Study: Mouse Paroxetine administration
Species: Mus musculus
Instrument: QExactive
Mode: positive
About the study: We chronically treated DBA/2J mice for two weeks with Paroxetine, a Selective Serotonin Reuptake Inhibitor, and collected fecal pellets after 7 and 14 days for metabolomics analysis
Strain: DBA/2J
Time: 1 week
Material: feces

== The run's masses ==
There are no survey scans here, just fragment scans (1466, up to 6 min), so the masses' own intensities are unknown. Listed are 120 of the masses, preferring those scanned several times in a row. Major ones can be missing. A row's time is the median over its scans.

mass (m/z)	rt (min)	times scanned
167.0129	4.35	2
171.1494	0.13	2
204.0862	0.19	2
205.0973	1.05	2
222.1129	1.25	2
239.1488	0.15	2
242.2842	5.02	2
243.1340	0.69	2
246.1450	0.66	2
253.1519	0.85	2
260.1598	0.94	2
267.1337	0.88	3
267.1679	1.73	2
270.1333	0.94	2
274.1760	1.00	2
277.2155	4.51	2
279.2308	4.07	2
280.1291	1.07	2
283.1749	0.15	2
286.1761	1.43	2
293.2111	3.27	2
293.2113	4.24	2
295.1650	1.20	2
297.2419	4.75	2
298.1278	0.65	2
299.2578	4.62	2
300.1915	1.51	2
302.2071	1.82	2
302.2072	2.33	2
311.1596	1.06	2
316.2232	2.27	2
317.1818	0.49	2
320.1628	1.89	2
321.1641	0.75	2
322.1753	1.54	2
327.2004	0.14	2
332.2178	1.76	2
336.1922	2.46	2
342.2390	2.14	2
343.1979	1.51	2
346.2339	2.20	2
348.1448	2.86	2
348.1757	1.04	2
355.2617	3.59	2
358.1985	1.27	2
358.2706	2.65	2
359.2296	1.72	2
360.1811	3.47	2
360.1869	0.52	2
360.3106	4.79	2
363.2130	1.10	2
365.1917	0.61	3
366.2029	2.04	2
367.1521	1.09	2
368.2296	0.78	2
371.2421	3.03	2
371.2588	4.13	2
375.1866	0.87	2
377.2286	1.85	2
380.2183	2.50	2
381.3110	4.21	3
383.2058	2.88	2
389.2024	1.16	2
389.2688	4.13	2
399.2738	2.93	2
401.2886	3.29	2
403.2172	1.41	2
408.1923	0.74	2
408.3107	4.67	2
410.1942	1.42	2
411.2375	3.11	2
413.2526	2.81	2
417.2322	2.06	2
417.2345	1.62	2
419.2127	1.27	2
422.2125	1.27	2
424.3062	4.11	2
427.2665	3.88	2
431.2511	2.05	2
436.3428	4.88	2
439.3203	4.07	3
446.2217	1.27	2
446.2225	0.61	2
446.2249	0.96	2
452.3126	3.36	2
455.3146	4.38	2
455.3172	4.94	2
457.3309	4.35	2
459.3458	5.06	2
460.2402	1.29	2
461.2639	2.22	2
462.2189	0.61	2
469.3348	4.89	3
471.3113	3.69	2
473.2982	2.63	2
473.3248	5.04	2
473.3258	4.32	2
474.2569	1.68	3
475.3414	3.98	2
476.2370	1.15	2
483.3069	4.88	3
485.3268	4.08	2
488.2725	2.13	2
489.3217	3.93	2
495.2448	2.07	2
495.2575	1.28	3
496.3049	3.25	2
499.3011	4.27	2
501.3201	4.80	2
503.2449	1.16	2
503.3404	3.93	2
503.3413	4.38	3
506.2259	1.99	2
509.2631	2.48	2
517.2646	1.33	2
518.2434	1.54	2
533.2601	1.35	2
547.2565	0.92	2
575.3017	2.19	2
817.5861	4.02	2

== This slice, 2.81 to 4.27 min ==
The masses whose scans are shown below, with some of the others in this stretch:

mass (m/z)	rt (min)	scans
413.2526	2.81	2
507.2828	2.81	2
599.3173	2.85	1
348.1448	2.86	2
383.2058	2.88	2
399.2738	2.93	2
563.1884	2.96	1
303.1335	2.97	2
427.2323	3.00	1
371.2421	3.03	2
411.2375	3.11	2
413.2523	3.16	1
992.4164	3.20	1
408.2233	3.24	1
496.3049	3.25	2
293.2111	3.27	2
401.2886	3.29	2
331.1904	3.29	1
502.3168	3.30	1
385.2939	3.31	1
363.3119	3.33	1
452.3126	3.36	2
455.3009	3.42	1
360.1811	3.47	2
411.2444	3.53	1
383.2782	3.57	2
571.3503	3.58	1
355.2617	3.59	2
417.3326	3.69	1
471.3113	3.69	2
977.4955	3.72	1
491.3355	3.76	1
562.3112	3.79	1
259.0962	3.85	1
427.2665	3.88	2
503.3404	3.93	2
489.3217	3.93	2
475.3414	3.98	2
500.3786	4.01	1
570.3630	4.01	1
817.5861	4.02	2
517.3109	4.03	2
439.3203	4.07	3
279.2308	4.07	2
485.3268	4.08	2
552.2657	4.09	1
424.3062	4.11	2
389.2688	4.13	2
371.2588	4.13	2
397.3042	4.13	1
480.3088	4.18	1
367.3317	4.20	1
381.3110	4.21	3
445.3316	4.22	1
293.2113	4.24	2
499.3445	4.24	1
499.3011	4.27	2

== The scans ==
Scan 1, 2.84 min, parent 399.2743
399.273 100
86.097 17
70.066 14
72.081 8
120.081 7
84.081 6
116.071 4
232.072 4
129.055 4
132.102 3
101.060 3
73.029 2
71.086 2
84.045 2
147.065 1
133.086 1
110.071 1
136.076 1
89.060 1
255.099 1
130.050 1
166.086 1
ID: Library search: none. No formula scored well. Low-mass fragments fit 116.071 C5H10NO2+, 86.097 C5H12N+, 84.081 C5H10N+, 72.081 C4H10N+, 70.066 C4H8N+.

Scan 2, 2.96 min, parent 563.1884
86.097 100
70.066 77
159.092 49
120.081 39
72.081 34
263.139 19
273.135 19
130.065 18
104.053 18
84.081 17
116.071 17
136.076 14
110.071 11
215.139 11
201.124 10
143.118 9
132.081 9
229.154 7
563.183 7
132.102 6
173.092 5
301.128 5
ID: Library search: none. Tentative formulas, best first: C26H31N2O12+, score 0.09. Low-mass fragments fit 159.092 C10H11N2+, 130.065 C9H8N+, 86.097 C5H12N+, 72.081 C4H10N+, 70.066 C4H8N+.

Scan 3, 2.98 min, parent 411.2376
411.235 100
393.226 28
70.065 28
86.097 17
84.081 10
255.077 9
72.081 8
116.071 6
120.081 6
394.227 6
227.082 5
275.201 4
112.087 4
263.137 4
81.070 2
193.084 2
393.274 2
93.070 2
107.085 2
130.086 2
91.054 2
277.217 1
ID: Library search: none. No formula scored well. Precursor loses H2O to 393.226. Low-mass fragments fit 116.071 C5H10NO2+, 86.097 C5H12N+, 84.081 C5H10N+, 72.081 C4H10N+, 70.065 C4H8N+.

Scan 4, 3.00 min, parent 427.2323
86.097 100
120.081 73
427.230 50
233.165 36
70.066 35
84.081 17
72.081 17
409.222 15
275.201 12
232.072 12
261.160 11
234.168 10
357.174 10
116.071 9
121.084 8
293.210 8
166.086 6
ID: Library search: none. Tentative formulas, best first: C23H31N4O4+, score 0.09. Precursor loses H2O to 409.222. Low-mass fragments fit 116.071 C5H10NO2+, 86.097 C5H12N+, 84.081 C5H10N+, 72.081 C4H10N+, 70.066 C4H8N+.

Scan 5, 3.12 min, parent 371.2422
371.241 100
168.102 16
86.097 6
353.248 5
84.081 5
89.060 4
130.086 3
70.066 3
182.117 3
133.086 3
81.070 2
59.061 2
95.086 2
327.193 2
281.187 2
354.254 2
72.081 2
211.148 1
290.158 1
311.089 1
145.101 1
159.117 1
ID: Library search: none. No formula scored well. Low-mass fragments fit 133.086 C6H13O3+, 89.060 C4H9O2+, 86.097 C5H12N+, 84.081 C5H10N+, 70.066 C4H8N+.

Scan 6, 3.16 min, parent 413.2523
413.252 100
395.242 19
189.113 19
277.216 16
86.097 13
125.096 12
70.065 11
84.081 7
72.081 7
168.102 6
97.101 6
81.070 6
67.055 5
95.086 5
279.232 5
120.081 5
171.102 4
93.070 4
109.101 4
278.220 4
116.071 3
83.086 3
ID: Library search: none. No formula scored well. Precursor loses H2O to 395.242. Low-mass fragments fit 97.101 C7H13+, 86.097 C5H12N+, 84.081 C5H10N+, 72.081 C4H10N+, 70.065 C4H8N+.

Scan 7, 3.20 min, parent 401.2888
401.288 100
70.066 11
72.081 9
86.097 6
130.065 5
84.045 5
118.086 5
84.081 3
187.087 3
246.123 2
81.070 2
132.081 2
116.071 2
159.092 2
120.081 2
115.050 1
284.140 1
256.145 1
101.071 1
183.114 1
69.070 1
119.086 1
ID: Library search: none. No formula scored well. Low-mass fragments fit 130.065 C9H8N+, 86.097 C5H12N+, 84.045 C4H6NO+, 72.081 C4H10N+, 70.066 C4H8N+.

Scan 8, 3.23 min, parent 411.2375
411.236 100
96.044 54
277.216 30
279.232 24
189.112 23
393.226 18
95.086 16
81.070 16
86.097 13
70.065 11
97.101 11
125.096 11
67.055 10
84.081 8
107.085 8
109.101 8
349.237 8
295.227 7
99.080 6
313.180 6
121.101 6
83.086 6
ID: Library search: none. No formula scored well. Precursor loses H2O to 393.226. Low-mass fragments fit 97.101 C7H13+, 95.086 C7H11+, 86.097 C5H12N+, 81.070 C6H9+, 70.065 C4H8N+.

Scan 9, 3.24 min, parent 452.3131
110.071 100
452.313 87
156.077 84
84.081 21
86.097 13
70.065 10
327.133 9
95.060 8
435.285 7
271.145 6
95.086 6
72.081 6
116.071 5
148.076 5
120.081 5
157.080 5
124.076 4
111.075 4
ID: Likely formula C24H41N3O5 ([M+H]+, ion C24H42N3O5+).
Candidates for C24H41N3O5 [M+H]+, with the chance of each: O=C(O)CCCCCCCCCCCCCCCCC(=O)NC(Cc1cnc[nH]1)C(=O)O (in silico) (0.07); O=C(CCCCCCCC1OC1CCCCCCCCO)NC(Cc1cnc[nH]1)C(=O)O (in silico) (0.05); not listed (0.88)

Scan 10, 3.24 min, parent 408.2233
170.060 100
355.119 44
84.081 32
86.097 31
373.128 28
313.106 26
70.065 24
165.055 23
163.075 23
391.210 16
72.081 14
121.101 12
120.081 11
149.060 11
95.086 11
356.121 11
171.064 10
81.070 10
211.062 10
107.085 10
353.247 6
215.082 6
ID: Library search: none. No formula scored well. Low-mass fragments fit 121.101 C9H13+, 86.097 C5H12N+, 84.081 C5H10N+, 72.081 C4H10N+, 70.065 C4H8N+.

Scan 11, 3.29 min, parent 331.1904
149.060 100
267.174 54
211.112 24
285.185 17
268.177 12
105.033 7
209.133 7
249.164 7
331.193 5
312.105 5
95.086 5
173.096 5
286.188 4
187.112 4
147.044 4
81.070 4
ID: The ion is C20H27O4+. This scan alone may not settle the call.

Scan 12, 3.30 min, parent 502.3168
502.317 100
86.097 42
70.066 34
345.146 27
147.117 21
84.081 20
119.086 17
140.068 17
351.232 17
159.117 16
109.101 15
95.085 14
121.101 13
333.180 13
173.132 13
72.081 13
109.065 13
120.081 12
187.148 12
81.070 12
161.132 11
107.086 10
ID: Best ion formula, uncertain: C29H44NO6+. This scan alone may not settle the call.

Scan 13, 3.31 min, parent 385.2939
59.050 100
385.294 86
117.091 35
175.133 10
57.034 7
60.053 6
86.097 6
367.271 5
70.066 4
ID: Likely formula C20H42O5 ([M+Na]+, ion C20H42NaO5+). Another ion of the same compound would help confirm this.

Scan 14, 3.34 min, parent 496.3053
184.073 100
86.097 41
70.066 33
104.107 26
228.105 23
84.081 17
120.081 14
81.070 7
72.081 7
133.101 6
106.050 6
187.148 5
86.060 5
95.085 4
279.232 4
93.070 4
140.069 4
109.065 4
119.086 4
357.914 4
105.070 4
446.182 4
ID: Likely formula C23H46NO8P ([M+H]+, ion C23H47NO8P+).

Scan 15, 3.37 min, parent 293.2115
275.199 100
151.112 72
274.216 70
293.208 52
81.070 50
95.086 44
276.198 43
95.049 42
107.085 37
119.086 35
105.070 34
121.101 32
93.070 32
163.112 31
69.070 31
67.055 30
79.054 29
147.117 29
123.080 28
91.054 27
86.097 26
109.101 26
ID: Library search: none. No formula scored well. Low-mass fragments fit 119.086 C9H11+, 107.085 C8H11+, 95.086 C7H11+, 95.049 C6H7O+, 81.070 C6H9+.

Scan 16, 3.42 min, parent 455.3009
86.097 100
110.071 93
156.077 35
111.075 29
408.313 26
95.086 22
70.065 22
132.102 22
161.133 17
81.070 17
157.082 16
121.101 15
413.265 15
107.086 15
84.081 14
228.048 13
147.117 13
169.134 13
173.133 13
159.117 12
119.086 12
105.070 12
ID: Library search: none. No formula scored well. Low-mass fragments fit 161.133 C12H17+, 95.086 C7H11+, 86.097 C5H12N+, 81.070 C6H9+, 70.065 C4H8N+.

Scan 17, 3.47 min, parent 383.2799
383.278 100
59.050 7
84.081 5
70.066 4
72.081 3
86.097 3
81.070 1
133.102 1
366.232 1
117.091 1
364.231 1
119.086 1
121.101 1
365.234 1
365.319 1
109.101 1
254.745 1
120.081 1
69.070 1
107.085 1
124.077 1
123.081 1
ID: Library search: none. No formula scored well. Low-mass fragments fit 86.097 C5H12N+, 84.081 C5H10N+, 72.081 C4H10N+, 70.066 C4H8N+, 59.050 C3H7O+.

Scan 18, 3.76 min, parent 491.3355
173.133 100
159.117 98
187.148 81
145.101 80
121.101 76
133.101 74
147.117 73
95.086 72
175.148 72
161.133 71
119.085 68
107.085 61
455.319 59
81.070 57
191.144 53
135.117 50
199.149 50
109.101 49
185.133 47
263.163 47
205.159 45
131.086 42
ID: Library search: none. No formula scored well. Low-mass fragments fit 173.133 C13H17+, 159.117 C12H15+, 145.101 C11H13+, 133.101 C10H13+, 121.101 C9H13+.

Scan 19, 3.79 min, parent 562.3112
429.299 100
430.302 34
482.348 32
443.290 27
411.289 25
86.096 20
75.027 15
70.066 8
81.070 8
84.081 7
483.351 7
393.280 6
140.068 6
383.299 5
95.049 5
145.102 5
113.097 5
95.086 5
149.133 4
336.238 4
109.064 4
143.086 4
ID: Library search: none. Tentative formulas, best first: C31H49NO4PS+, score 0.11. Low-mass fragments fit 86.096 C5H12N+, 84.081 C5H10N+, 81.070 C6H9+, 70.066 C4H8N+.

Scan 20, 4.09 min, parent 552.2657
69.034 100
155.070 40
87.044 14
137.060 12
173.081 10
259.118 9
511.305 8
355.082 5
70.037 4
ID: Likely CC(O)CC(=O)OC(C)CC(=O)OC(C)CC(=O)OC(C)CC(=O)OC(C)CC(=O)OC(C)CC(=O)O (C24H38O13, [M+NH4]+). Likely class: Carboxylic acids and derivatives.
Candidates for C24H38O13 [M+NH4]+, with the chance of each: CC(O)CC(=O)OC(C)CC(=O)OC(C)CC(=O)OC(C)CC(=O)OC(C)CC(=O)OC(C)CC(=O)O (0.78); not listed (0.22)

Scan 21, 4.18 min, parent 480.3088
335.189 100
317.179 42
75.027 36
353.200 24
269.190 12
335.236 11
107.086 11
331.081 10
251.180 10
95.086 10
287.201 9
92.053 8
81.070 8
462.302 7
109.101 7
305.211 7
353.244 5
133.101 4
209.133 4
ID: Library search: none. No formula scored well. Low-mass fragments fit 109.101 C8H13+, 107.086 C8H11+, 95.086 C7H11+, 81.070 C6H9+.

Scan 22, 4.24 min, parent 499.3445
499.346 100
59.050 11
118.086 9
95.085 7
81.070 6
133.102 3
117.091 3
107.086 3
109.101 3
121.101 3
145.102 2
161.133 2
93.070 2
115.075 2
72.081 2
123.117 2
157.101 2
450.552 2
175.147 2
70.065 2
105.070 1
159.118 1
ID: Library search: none. No formula scored well. Low-mass fragments fit 133.102 C10H13+, 118.086 C5H12NO2+, 95.085 C7H11+, 81.070 C6H9+, 59.050 C3H7O+.

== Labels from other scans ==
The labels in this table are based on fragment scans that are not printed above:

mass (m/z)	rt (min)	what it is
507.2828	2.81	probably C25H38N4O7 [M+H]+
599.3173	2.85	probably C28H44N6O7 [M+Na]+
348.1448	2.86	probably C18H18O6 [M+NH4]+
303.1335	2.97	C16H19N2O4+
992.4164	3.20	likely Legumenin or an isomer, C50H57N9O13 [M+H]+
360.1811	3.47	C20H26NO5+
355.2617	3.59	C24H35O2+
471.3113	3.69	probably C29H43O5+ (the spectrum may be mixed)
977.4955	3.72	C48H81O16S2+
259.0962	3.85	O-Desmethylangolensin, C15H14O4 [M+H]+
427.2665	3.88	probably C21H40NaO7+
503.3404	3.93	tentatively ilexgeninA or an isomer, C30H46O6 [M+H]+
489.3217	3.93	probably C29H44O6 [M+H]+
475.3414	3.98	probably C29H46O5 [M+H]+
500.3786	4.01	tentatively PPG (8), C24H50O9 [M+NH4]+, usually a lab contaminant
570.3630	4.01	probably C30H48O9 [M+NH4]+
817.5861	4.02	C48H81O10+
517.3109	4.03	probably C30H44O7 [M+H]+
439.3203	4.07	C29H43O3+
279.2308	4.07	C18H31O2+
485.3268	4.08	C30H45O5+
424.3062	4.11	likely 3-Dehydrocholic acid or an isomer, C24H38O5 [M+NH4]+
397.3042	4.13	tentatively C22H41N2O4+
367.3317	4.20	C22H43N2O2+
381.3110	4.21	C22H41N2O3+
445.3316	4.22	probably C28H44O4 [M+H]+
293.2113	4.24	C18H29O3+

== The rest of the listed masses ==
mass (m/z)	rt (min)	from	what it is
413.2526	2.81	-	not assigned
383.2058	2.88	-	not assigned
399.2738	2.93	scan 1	not assigned
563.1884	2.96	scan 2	not assigned
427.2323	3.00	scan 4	not assigned
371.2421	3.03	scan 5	not assigned
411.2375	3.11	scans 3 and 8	not assigned
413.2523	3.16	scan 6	not assigned
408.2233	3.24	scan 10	not assigned
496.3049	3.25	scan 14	probably C23H46NO8P [M+H]+
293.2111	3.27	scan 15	not assigned
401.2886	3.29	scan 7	not assigned
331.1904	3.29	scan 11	probably C20H27O4+
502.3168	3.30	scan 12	tentatively C29H44NO6+
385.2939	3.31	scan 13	probably C20H42O5 [M+Na]+
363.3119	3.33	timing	probably [M+H]+ of the molecule that gives 385.2939 (C20H42O5)
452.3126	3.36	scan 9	probably C24H41N3O5 [M+H]+
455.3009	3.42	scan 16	not assigned
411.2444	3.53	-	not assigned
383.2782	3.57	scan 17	not assigned
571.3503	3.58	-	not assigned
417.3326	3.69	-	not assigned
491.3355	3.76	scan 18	not assigned
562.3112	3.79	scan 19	not assigned
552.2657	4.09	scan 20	likely CC(O)CC(=O)OC(C)CC(=O)OC(C)CC(=O)OC(C)CC(=O)OC(C)CC(=O)OC(C)CC(=O)O, C24H38O13 [M+NH4]+, usually a lab contaminant
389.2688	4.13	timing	probably [M+H-H2O]+ of the molecule that gives 424.3062 (likely 3-Dehydrocholic acid or an isomer)
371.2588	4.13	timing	probably [M+H-2H2O]+ of the molecule that gives 424.3062 (likely 3-Dehydrocholic acid or an isomer)
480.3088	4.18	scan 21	not assigned
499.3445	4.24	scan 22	not assigned
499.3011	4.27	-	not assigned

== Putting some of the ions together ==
- At 3.31 min, 2 masses probably come from one molecule, C20H42O5: 385.2939 [M+Na]+ and 363.3119 [M+H]+.
- At 4.11 min, 3 masses probably come from one molecule, likely 3-Dehydrocholic acid or an isomer (C24H38O5): 424.3062 [M+NH4]+, 389.2688 [M+H-H2O]+ and 371.2588 [M+H-2H2O]+.